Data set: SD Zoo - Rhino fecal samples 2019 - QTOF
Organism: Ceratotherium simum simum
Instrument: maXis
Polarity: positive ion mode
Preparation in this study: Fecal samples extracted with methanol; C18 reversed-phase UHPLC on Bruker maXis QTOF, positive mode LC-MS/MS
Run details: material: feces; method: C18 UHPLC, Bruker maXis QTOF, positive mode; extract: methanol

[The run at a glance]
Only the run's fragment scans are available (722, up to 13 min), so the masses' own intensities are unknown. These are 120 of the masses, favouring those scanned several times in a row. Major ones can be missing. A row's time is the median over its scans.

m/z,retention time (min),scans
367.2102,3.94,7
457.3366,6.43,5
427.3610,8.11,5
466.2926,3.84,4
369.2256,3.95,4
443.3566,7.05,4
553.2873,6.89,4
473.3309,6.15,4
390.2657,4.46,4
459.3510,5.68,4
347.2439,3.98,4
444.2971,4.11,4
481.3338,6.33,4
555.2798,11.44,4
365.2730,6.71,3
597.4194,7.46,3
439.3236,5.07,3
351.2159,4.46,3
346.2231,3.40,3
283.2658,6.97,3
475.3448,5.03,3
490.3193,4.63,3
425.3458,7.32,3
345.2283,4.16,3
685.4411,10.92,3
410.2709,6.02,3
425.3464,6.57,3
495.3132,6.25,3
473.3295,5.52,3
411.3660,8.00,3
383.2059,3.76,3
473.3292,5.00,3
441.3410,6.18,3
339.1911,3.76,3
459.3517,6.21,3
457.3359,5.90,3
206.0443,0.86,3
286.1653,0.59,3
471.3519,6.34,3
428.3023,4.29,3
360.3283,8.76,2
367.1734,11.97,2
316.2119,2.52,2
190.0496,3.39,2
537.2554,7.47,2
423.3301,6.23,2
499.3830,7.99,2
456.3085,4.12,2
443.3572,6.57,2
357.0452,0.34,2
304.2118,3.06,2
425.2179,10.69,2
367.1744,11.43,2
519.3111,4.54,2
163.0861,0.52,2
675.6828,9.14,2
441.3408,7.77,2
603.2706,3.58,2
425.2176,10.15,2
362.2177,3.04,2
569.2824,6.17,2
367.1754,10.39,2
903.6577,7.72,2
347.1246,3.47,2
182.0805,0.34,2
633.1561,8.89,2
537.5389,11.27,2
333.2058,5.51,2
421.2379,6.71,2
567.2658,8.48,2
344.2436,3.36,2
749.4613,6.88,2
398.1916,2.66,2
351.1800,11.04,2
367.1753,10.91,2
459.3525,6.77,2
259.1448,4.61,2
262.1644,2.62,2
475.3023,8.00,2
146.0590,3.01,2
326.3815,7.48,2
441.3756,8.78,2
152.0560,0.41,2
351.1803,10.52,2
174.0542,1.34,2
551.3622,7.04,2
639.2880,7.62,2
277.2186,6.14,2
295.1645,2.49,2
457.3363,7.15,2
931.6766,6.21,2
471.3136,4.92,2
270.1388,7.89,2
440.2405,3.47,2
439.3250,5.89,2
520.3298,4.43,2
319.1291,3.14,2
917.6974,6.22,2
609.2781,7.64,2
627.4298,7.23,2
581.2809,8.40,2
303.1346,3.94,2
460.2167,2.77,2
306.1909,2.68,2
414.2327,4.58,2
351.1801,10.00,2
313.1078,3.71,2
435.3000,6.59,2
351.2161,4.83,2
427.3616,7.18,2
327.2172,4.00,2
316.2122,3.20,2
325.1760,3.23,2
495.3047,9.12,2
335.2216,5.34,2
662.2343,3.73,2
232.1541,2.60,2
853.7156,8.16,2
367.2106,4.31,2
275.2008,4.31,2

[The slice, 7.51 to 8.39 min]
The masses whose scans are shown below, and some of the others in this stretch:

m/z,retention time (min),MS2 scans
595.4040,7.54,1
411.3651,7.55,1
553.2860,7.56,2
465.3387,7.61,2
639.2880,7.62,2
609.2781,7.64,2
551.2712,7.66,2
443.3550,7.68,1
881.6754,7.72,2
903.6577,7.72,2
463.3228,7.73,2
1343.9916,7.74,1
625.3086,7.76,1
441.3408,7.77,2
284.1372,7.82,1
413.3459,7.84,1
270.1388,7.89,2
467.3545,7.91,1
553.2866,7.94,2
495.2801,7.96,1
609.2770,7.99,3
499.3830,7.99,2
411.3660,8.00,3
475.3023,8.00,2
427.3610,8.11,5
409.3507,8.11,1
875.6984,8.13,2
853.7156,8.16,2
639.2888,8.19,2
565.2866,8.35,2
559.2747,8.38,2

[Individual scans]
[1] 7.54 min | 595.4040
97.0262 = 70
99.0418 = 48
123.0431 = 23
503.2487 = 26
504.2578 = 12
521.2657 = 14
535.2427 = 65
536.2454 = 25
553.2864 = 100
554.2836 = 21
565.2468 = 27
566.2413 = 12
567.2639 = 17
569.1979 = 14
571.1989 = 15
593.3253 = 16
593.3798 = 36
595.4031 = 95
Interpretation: Unknown.

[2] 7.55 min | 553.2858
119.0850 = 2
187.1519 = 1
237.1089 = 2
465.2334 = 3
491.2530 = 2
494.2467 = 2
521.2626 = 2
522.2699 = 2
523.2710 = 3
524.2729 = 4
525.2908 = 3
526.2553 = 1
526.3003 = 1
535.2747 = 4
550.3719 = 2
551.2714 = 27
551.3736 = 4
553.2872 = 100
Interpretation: Neutral losses: H2O to 535.2747, CO to 525.2908, CH2O to 523.2710. Tentative formulas, best first: C26H41N4O9+, score 0.12.

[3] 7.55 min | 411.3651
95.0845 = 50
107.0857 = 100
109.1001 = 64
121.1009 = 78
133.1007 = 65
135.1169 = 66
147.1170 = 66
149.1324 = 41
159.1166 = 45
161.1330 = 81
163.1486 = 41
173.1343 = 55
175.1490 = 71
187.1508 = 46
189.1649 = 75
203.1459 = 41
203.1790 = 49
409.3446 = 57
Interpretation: By mass alone: 163.1486 C12H19+, 135.1169 C10H15+, 107.0857 C8H11+. Tentative formulas, best first: C29H47O+, score 0.17; C26H51OS+, score 0.10.

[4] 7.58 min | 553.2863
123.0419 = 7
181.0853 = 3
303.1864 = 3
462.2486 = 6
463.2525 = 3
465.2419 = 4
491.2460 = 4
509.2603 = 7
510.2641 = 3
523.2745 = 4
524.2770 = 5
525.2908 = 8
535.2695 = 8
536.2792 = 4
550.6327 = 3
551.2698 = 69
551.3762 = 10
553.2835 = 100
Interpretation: Neutral losses: CO to 525.2908. Tentative formulas, best first: C25H45O13+, score 0.16.

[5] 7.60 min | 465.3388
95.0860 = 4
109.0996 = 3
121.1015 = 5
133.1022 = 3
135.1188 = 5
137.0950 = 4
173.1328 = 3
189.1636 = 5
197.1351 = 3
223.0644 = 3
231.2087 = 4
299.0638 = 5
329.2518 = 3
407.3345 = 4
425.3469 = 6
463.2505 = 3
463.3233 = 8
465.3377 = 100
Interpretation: Tentative composition C28H49O3S+. A better scan would help confirm this. Confidence 0.73.
Peaks:
- m/z 465.3377 C28H49O3S+ (precursor)
- m/z 407.3345 C26H47OS+ (loss of C2H2O2)
- m/z 329.2518 C19H37O2S+ (loss of C9H12O)
- m/z 231.2087 C17H27+
- m/z 197.1351 C12H21S+
- m/z 189.1636 C14H21+
- m/z 173.1328 C13H17+
- m/z 137.0950 C9H13O+
- m/z 121.1015 C9H13+
- m/z 109.0996 C8H13+
- m/z 95.0860 C7H11+
Possible structures for C28H48O3S [M+H]+ (probability):
- CC(C)CCCC(C)C1CCC2C3CC=C4CC(OS(C)(=O)=O)CCC4(C)C3CCC12C, p=0.24
- CC(CCCC(C)C1CCC2C3CC=C4CC(O)CCC4(C)C3CCC12C)CS(C)(=O)=O, p=0.03
- none of these, p=0.73

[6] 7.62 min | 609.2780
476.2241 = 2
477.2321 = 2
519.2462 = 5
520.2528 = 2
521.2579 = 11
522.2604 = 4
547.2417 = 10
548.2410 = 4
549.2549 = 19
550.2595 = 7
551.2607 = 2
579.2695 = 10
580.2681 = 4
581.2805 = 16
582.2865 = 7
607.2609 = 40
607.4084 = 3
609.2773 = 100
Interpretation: Neutral losses: CO to 581.2805, CH2O to 579.2695, C2H4O2 to 549.2549. Tentative formulas, best first: C33H41N2O9+, score 0.18.

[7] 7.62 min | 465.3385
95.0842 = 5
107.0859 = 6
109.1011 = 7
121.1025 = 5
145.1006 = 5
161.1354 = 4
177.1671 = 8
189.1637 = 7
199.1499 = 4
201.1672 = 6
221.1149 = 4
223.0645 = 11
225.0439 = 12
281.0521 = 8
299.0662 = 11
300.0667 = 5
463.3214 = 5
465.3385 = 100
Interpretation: By mass alone: 121.1025 C9H13+, 107.0859 C8H11+.

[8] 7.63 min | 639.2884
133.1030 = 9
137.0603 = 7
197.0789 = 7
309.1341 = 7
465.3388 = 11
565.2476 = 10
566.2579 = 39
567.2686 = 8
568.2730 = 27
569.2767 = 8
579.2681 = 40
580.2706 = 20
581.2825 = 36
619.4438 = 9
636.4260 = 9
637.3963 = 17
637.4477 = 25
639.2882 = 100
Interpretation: Neutral losses: C2H4O2 to 579.2681.

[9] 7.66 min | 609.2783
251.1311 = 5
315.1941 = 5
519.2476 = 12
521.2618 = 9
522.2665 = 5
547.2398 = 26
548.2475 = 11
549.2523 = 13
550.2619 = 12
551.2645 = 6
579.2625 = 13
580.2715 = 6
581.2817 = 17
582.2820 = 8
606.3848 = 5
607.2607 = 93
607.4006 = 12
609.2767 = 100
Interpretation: Neutral losses: CO to 581.2817, CH2O to 579.2625, C2H4O2 to 549.2523.

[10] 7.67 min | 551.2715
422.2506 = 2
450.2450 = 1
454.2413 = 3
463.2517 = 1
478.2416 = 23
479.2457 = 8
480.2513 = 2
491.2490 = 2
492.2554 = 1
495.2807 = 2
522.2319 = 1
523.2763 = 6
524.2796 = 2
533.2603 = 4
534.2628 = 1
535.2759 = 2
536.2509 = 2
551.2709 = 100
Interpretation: Neutral losses: H2O to 533.2603, CO to 523.2763. Tentative formulas, best first: C25H43O13+, score 0.52; C26H39N4O9+, score 0.22; C31H39N2O7+, score 0.14. Top candidate: [M+H]+ of C25H42O13. Assuming C25H43O13+: assigned ions: 533.2603 C25H41O12+, 523.2763 C24H43O12+, 495.2807 C23H43O11+, 491.2490 C23H39O11+, 463.2517 C22H39O10+.

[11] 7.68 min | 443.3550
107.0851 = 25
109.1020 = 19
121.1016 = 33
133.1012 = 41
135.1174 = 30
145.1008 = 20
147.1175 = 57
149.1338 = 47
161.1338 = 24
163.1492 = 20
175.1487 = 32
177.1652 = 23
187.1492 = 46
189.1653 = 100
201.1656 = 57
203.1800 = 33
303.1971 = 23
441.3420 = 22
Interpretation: Likely formula C29H46O3 ([M+H]+, ion C29H47O3+). Confidence 0.74. Likely class: Prenol lipids.
Peaks:
- m/z 303.1971 C19H27O3+ (loss of C10H20)
- m/z 203.1800 C15H23+
- m/z 189.1653 C14H21+
- m/z 187.1492 C14H19+
- m/z 177.1652 C13H21+
- m/z 175.1487 C13H19+
- m/z 163.1492 C12H19+
- m/z 161.1338 C12H17+
- m/z 149.1338 C11H17+
- m/z 147.1175 C11H15+
- m/z 145.1008 C11H13+
- m/z 135.1174 C10H15+
- m/z 133.1012 C10H13+
- m/z 121.1016 C9H13+
- m/z 109.1020 C8H13+
- m/z 107.0851 C8H11+

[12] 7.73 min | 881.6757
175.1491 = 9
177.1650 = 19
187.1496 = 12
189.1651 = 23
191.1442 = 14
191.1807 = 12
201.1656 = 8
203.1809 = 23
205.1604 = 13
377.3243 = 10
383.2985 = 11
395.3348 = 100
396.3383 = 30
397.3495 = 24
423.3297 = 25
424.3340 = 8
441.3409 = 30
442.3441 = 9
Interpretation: No annotation.

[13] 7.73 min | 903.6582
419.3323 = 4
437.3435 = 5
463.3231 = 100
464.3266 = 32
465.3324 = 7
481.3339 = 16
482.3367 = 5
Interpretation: Tentative composition C58H88NaO6+. Confidence 0.60.
Peaks:
- m/z 481.3339 C31H45O4+
- m/z 463.3231 C31H43O3+
- m/z 437.3435 C30H45O2+

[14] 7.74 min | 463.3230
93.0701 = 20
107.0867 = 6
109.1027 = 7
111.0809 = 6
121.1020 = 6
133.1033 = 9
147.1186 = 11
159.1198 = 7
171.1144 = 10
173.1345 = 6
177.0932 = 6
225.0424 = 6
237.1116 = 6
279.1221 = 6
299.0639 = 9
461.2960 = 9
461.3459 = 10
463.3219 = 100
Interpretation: Tentative composition C29H44NaO3+. This ion alone may not settle the call.

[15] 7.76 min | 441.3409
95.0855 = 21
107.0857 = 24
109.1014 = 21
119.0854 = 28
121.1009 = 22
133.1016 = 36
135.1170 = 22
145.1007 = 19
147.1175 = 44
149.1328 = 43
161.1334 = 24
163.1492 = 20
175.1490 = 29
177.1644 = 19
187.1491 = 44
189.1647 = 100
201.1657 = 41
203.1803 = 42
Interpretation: Tentative composition C29H45O3+. A better scan would help confirm this. Confidence 0.68.
Peaks:
- m/z 203.1803 C15H23+
- m/z 189.1647 C14H21+
- m/z 187.1491 C14H19+
- m/z 177.1644 C13H21+
- m/z 175.1490 C13H19+
- m/z 163.1492 C12H19+
- m/z 161.1334 C12H17+
- m/z 149.1328 C11H17+
- m/z 147.1175 C11H15+
- m/z 145.1007 C11H13+
- m/z 135.1170 C10H15+
- m/z 133.1016 C10H13+
- m/z 121.1009 C9H13+
- m/z 119.0854 C9H11+
- m/z 109.1014 C8H13+
- m/z 107.0857 C8H11+
- m/z 95.0855 C7H11+

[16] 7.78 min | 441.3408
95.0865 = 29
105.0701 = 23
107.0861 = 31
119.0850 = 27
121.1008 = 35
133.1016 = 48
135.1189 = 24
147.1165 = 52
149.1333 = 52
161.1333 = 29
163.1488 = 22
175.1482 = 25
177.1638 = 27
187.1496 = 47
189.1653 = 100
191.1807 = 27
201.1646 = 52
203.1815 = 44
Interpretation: Tentative composition C29H45O3+. A better scan would help confirm this. Confidence 0.78.
Peaks:
- m/z 201.1646 C15H21+
- m/z 191.1807 C14H23+
- m/z 189.1653 C14H21+
- m/z 187.1496 C14H19+
- m/z 177.1638 C13H21+
- m/z 175.1482 C13H19+
- m/z 163.1488 C12H19+
- m/z 161.1333 C12H17+
- m/z 149.1333 C11H17+
- m/z 147.1165 C11H15+
- m/z 133.1016 C10H13+
- m/z 121.1008 C9H13+
- m/z 119.0850 C9H11+
- m/z 107.0861 C8H11+
- m/z 105.0701 C8H9+
- m/z 95.0865 C7H11+

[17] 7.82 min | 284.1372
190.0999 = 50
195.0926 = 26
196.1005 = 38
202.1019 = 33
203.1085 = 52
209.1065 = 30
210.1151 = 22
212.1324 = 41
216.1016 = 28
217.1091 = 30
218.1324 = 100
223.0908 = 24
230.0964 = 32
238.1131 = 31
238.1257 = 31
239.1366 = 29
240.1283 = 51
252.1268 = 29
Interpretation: Neutral losses: C2H5NO2 to 209.1065.

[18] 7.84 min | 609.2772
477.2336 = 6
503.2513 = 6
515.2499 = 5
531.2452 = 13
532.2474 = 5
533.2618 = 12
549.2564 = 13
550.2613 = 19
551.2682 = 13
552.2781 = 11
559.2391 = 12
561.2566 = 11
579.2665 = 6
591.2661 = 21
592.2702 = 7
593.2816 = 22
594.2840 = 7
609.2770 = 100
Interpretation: Neutral losses: H2O to 591.2661, CH2O to 579.2665, C2H4O2 to 549.2564, C5H8O4 to 477.2336. Tentative formulas, best first: C27H45O15+, score 0.59; C33H41N2O9+, score 0.30. Top candidate: [M+H]+ of C27H44O15. Assuming C27H45O15+: fragment formulas: 591.2661 C27H43O14+, 579.2665 C26H43O14+, 561.2566 C26H41O13+, 559.2391 C26H39O13+, 551.2682 C25H43O13+, 549.2564 C25H41O13+, 533.2618 C25H41O12+, 531.2452 C25H39O12+, 515.2499 C25H39O11+, 503.2513 C24H39O11+, 477.2336 C22H37O11+.

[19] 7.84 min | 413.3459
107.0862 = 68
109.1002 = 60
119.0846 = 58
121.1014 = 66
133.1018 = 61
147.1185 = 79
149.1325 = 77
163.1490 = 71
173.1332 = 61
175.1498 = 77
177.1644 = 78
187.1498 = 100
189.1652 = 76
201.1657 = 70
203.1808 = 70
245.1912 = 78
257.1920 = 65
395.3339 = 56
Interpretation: Neutral losses: H2O to 395.3339. By mass alone: 163.1490 C12H19+, 149.1325 C11H17+, 121.1014 C9H13+, 107.0862 C8H11+.

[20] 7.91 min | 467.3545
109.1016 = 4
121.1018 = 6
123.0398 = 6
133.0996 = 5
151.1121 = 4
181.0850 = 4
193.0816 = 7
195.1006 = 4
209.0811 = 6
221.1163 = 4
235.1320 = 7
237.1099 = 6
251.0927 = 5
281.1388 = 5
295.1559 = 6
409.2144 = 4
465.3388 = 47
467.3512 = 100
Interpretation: By mass alone: 121.1018 C9H13+, 109.1016 C8H13+.

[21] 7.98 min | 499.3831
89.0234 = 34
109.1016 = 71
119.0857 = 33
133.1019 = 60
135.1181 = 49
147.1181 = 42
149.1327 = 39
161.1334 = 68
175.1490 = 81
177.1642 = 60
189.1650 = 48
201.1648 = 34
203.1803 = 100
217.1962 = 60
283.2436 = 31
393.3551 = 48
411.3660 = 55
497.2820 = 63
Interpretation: The ion is C32H51O4+. Confidence 0.98.
Peaks:
- m/z 283.2436 C21H31+
- m/z 217.1962 C16H25+
- m/z 203.1803 C15H23+
- m/z 201.1648 C15H21+
- m/z 189.1650 C14H21+
- m/z 177.1642 C13H21+
- m/z 175.1490 C13H19+
- m/z 161.1334 C12H17+
- m/z 149.1327 C11H17+
- m/z 147.1181 C11H15+
- m/z 135.1181 C10H15+
- m/z 133.1019 C10H13+
- m/z 119.0857 C9H11+
- m/z 109.1016 C8H13+
- m/z 89.0234 C3H5O3+

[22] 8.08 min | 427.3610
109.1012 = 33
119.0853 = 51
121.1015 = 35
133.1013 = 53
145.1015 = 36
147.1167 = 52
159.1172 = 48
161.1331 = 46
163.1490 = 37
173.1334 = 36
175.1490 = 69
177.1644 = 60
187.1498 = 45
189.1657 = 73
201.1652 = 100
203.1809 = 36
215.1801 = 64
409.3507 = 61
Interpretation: Tentative composition C29H47O2+. A better scan would help confirm this. Confidence 0.86.
Peaks:
- m/z 215.1801 C16H23+
- m/z 203.1809 C15H23+
- m/z 201.1652 C15H21+
- m/z 177.1644 C13H21+
- m/z 175.1490 C13H19+
- m/z 173.1334 C13H17+
- m/z 163.1490 C12H19+
- m/z 161.1331 C12H17+
- m/z 159.1172 C12H15+
- m/z 147.1167 C11H15+
- m/z 145.1015 C11H13+
- m/z 133.1013 C10H13+
- m/z 121.1015 C9H13+
- m/z 119.0853 C9H11+
- m/z 109.1012 C8H13+

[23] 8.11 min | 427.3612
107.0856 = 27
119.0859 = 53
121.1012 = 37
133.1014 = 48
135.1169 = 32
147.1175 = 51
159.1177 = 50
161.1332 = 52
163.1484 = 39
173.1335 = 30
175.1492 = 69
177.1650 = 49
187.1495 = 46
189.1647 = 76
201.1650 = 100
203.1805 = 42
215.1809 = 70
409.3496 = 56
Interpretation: Tentative composition C29H47O2+. A better scan would help confirm this. Confidence 0.82.
Peaks:
- m/z 409.3496 C29H45O+ (loss of H2O)
- m/z 215.1809 C16H23+
- m/z 203.1805 C15H23+
- m/z 201.1650 C15H21+
- m/z 189.1647 C14H21+
- m/z 187.1495 C14H19+
- m/z 177.1650 C13H21+
- m/z 175.1492 C13H19+
- m/z 173.1335 C13H17+
- m/z 163.1484 C12H19+
- m/z 161.1332 C12H17+
- m/z 159.1177 C12H15+
- m/z 147.1175 C11H15+
- m/z 135.1169 C10H15+
- m/z 133.1014 C10H13+
- m/z 121.1012 C9H13+
- m/z 119.0859 C9H11+
- m/z 107.0856 C8H11+

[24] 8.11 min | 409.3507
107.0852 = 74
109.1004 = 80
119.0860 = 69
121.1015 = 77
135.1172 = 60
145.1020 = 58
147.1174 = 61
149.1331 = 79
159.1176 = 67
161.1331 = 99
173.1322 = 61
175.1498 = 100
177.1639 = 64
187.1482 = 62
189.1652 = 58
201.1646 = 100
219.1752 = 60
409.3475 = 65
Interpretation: The ion is C29H45O+. Confidence 0.97.
Peaks:
- m/z 409.3475 C29H45O+ (precursor)
- m/z 219.1752 C15H23O+ (loss of C14H22)
- m/z 201.1646 C15H21+
- m/z 189.1652 C14H21+
- m/z 187.1482 C14H19+
- m/z 177.1639 C13H21+
- m/z 173.1322 C13H17+
- m/z 161.1331 C12H17+
- m/z 159.1176 C12H15+
- m/z 149.1331 C11H17+
- m/z 147.1174 C11H15+
- m/z 145.1020 C11H13+
- m/z 135.1172 C10H15+
- m/z 121.1015 C9H13+
- m/z 119.0860 C9H11+
- m/z 109.1004 C8H13+
- m/z 107.0852 C8H11+

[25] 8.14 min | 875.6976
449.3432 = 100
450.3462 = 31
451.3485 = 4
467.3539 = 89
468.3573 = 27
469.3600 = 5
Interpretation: Tentative composition C58H92NaO4+. This ion alone may not settle the call. Confidence 0.84.
Peaks:
- m/z 467.3539 C31H47O3+
- m/z 449.3432 C31H45O2+

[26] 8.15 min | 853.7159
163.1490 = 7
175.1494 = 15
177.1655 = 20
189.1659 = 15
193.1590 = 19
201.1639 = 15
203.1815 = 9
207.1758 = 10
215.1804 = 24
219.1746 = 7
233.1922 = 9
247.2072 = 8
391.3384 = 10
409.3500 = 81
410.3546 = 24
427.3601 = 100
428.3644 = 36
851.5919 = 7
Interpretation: Tentative composition C58H93O4+. Confidence 0.90.
Peaks:
- m/z 427.3601 C29H47O2+
- m/z 409.3500 C29H45O+
- m/z 391.3384 C29H43+
- m/z 247.2072 C17H27O+
- m/z 219.1746 C15H23O+
- m/z 215.1804 C16H23+
- m/z 207.1758 C14H23O+
- m/z 201.1639 C15H21+
- m/z 193.1590 C13H21O+
- m/z 175.1494 C13H19+
- m/z 163.1490 C12H19+

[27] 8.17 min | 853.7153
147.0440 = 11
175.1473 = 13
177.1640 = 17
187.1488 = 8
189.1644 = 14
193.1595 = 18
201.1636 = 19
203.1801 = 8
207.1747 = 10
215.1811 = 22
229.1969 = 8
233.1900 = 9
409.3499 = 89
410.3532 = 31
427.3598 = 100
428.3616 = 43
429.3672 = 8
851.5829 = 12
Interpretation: Tentative composition C58H93O4+. Confidence 0.90.
Peaks:
- m/z 427.3598 C29H47O2+
- m/z 409.3499 C29H45O+
- m/z 233.1900 C16H25O+
- m/z 229.1969 C17H25+
- m/z 215.1811 C16H23+
- m/z 207.1747 C14H23O+
- m/z 203.1801 C15H23+
- m/z 201.1636 C15H21+
- m/z 193.1595 C13H21O+
- m/z 189.1644 C14H21+
- m/z 187.1488 C14H19+
- m/z 177.1640 C13H21+
- m/z 175.1473 C13H19+
- m/z 147.0440 C9H7O2+

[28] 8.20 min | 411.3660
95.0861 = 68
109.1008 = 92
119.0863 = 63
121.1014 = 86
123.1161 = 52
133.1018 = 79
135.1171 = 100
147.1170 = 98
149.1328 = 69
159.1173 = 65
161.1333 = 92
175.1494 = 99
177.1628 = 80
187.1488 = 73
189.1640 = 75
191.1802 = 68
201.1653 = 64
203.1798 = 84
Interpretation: Likely formula C29H46O ([M+H]+, ion C29H47O+). Confidence 0.82.
Peaks:
- m/z 203.1798 C15H23+
- m/z 201.1653 C15H21+
- m/z 191.1802 C14H23+
- m/z 189.1640 C14H21+
- m/z 187.1488 C14H19+
- m/z 177.1628 C13H21+
- m/z 175.1494 C13H19+
- m/z 161.1333 C12H17+
- m/z 159.1173 C12H15+
- m/z 149.1328 C11H17+
- m/z 147.1170 C11H15+
- m/z 135.1171 C10H15+
- m/z 133.1018 C10H13+
- m/z 123.1161 C9H15+
- m/z 121.1014 C9H13+
- m/z 119.0863 C9H11+
- m/z 109.1008 C8H13+
- m/z 95.0861 C7H11+
Possible structures for C29H46O [M+H]+ (probability):
- CC1(C)CCC2CCC3(C)C(=CCC4C5(C)CCC(=O)C(C)(C)C5CCC43C)C2C1, p=0.20
- CC1CCC2(C)CCC3(C)C(=CCC4C5(C)CCC(=O)C(C)C5CCC43C)C2C1C, p=0.03
- none of these, p=0.77

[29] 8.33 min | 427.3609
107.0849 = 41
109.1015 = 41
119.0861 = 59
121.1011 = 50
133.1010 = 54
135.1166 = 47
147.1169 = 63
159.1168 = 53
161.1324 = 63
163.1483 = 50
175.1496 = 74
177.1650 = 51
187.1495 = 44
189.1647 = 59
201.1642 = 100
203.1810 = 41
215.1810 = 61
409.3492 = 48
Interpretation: Tentative composition C29H47O2+. A better scan would help confirm this. Confidence 0.57.
Peaks:
- m/z 409.3492 C29H45O+ (loss of H2O)
- m/z 215.1810 C16H23+
- m/z 203.1810 C15H23+
- m/z 201.1642 C15H21+
- m/z 189.1647 C14H21+
- m/z 187.1495 C14H19+
- m/z 177.1650 C13H21+
- m/z 175.1496 C13H19+
- m/z 163.1483 C12H19+
- m/z 161.1324 C12H17+
- m/z 159.1168 C12H15+
- m/z 147.1169 C11H15+
- m/z 135.1166 C10H15+
- m/z 133.1010 C10H13+
- m/z 121.1011 C9H13+
- m/z 119.0861 C9H11+
- m/z 109.1015 C8H13+
- m/z 107.0849 C8H11+

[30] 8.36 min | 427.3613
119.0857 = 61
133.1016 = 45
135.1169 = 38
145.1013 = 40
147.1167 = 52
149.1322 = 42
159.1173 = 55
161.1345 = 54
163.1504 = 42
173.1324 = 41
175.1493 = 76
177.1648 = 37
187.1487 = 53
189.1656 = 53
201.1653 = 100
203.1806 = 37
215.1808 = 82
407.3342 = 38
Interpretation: By mass alone: 135.1169 C10H15+. Tentative formulas, best first: C23H47N4O3+, score 0.14.

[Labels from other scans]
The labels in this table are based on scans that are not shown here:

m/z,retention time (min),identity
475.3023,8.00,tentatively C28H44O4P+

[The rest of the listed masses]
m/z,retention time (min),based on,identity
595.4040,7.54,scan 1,not assigned
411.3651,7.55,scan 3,not assigned
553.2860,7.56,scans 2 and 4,not assigned
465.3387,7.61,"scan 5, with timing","tentatively C28H49O3S+, though it may just be [M+Na]+ of the molecule that gives 443.3550 (C29H46O3)"
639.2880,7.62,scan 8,not assigned
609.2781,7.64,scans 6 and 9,not assigned
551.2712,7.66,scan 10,not assigned
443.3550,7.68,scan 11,probably C29H46O3 [M+H]+
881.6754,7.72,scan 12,not assigned
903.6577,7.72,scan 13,tentatively C58H88NaO6+
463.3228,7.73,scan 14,tentatively C29H44NaO3+
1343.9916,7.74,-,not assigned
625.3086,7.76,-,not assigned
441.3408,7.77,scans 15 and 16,tentatively C29H45O3+
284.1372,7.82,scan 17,not assigned
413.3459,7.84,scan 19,not assigned
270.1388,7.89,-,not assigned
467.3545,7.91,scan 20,not assigned
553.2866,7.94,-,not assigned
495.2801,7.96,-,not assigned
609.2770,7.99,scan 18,not assigned
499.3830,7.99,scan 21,C32H51O4+
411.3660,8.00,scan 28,probably C29H46O [M+H]+
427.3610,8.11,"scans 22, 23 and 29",tentatively C29H47O2+
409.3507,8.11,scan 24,C29H45O+
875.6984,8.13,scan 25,tentatively C58H92NaO4+
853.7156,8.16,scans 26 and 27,tentatively C58H93O4+
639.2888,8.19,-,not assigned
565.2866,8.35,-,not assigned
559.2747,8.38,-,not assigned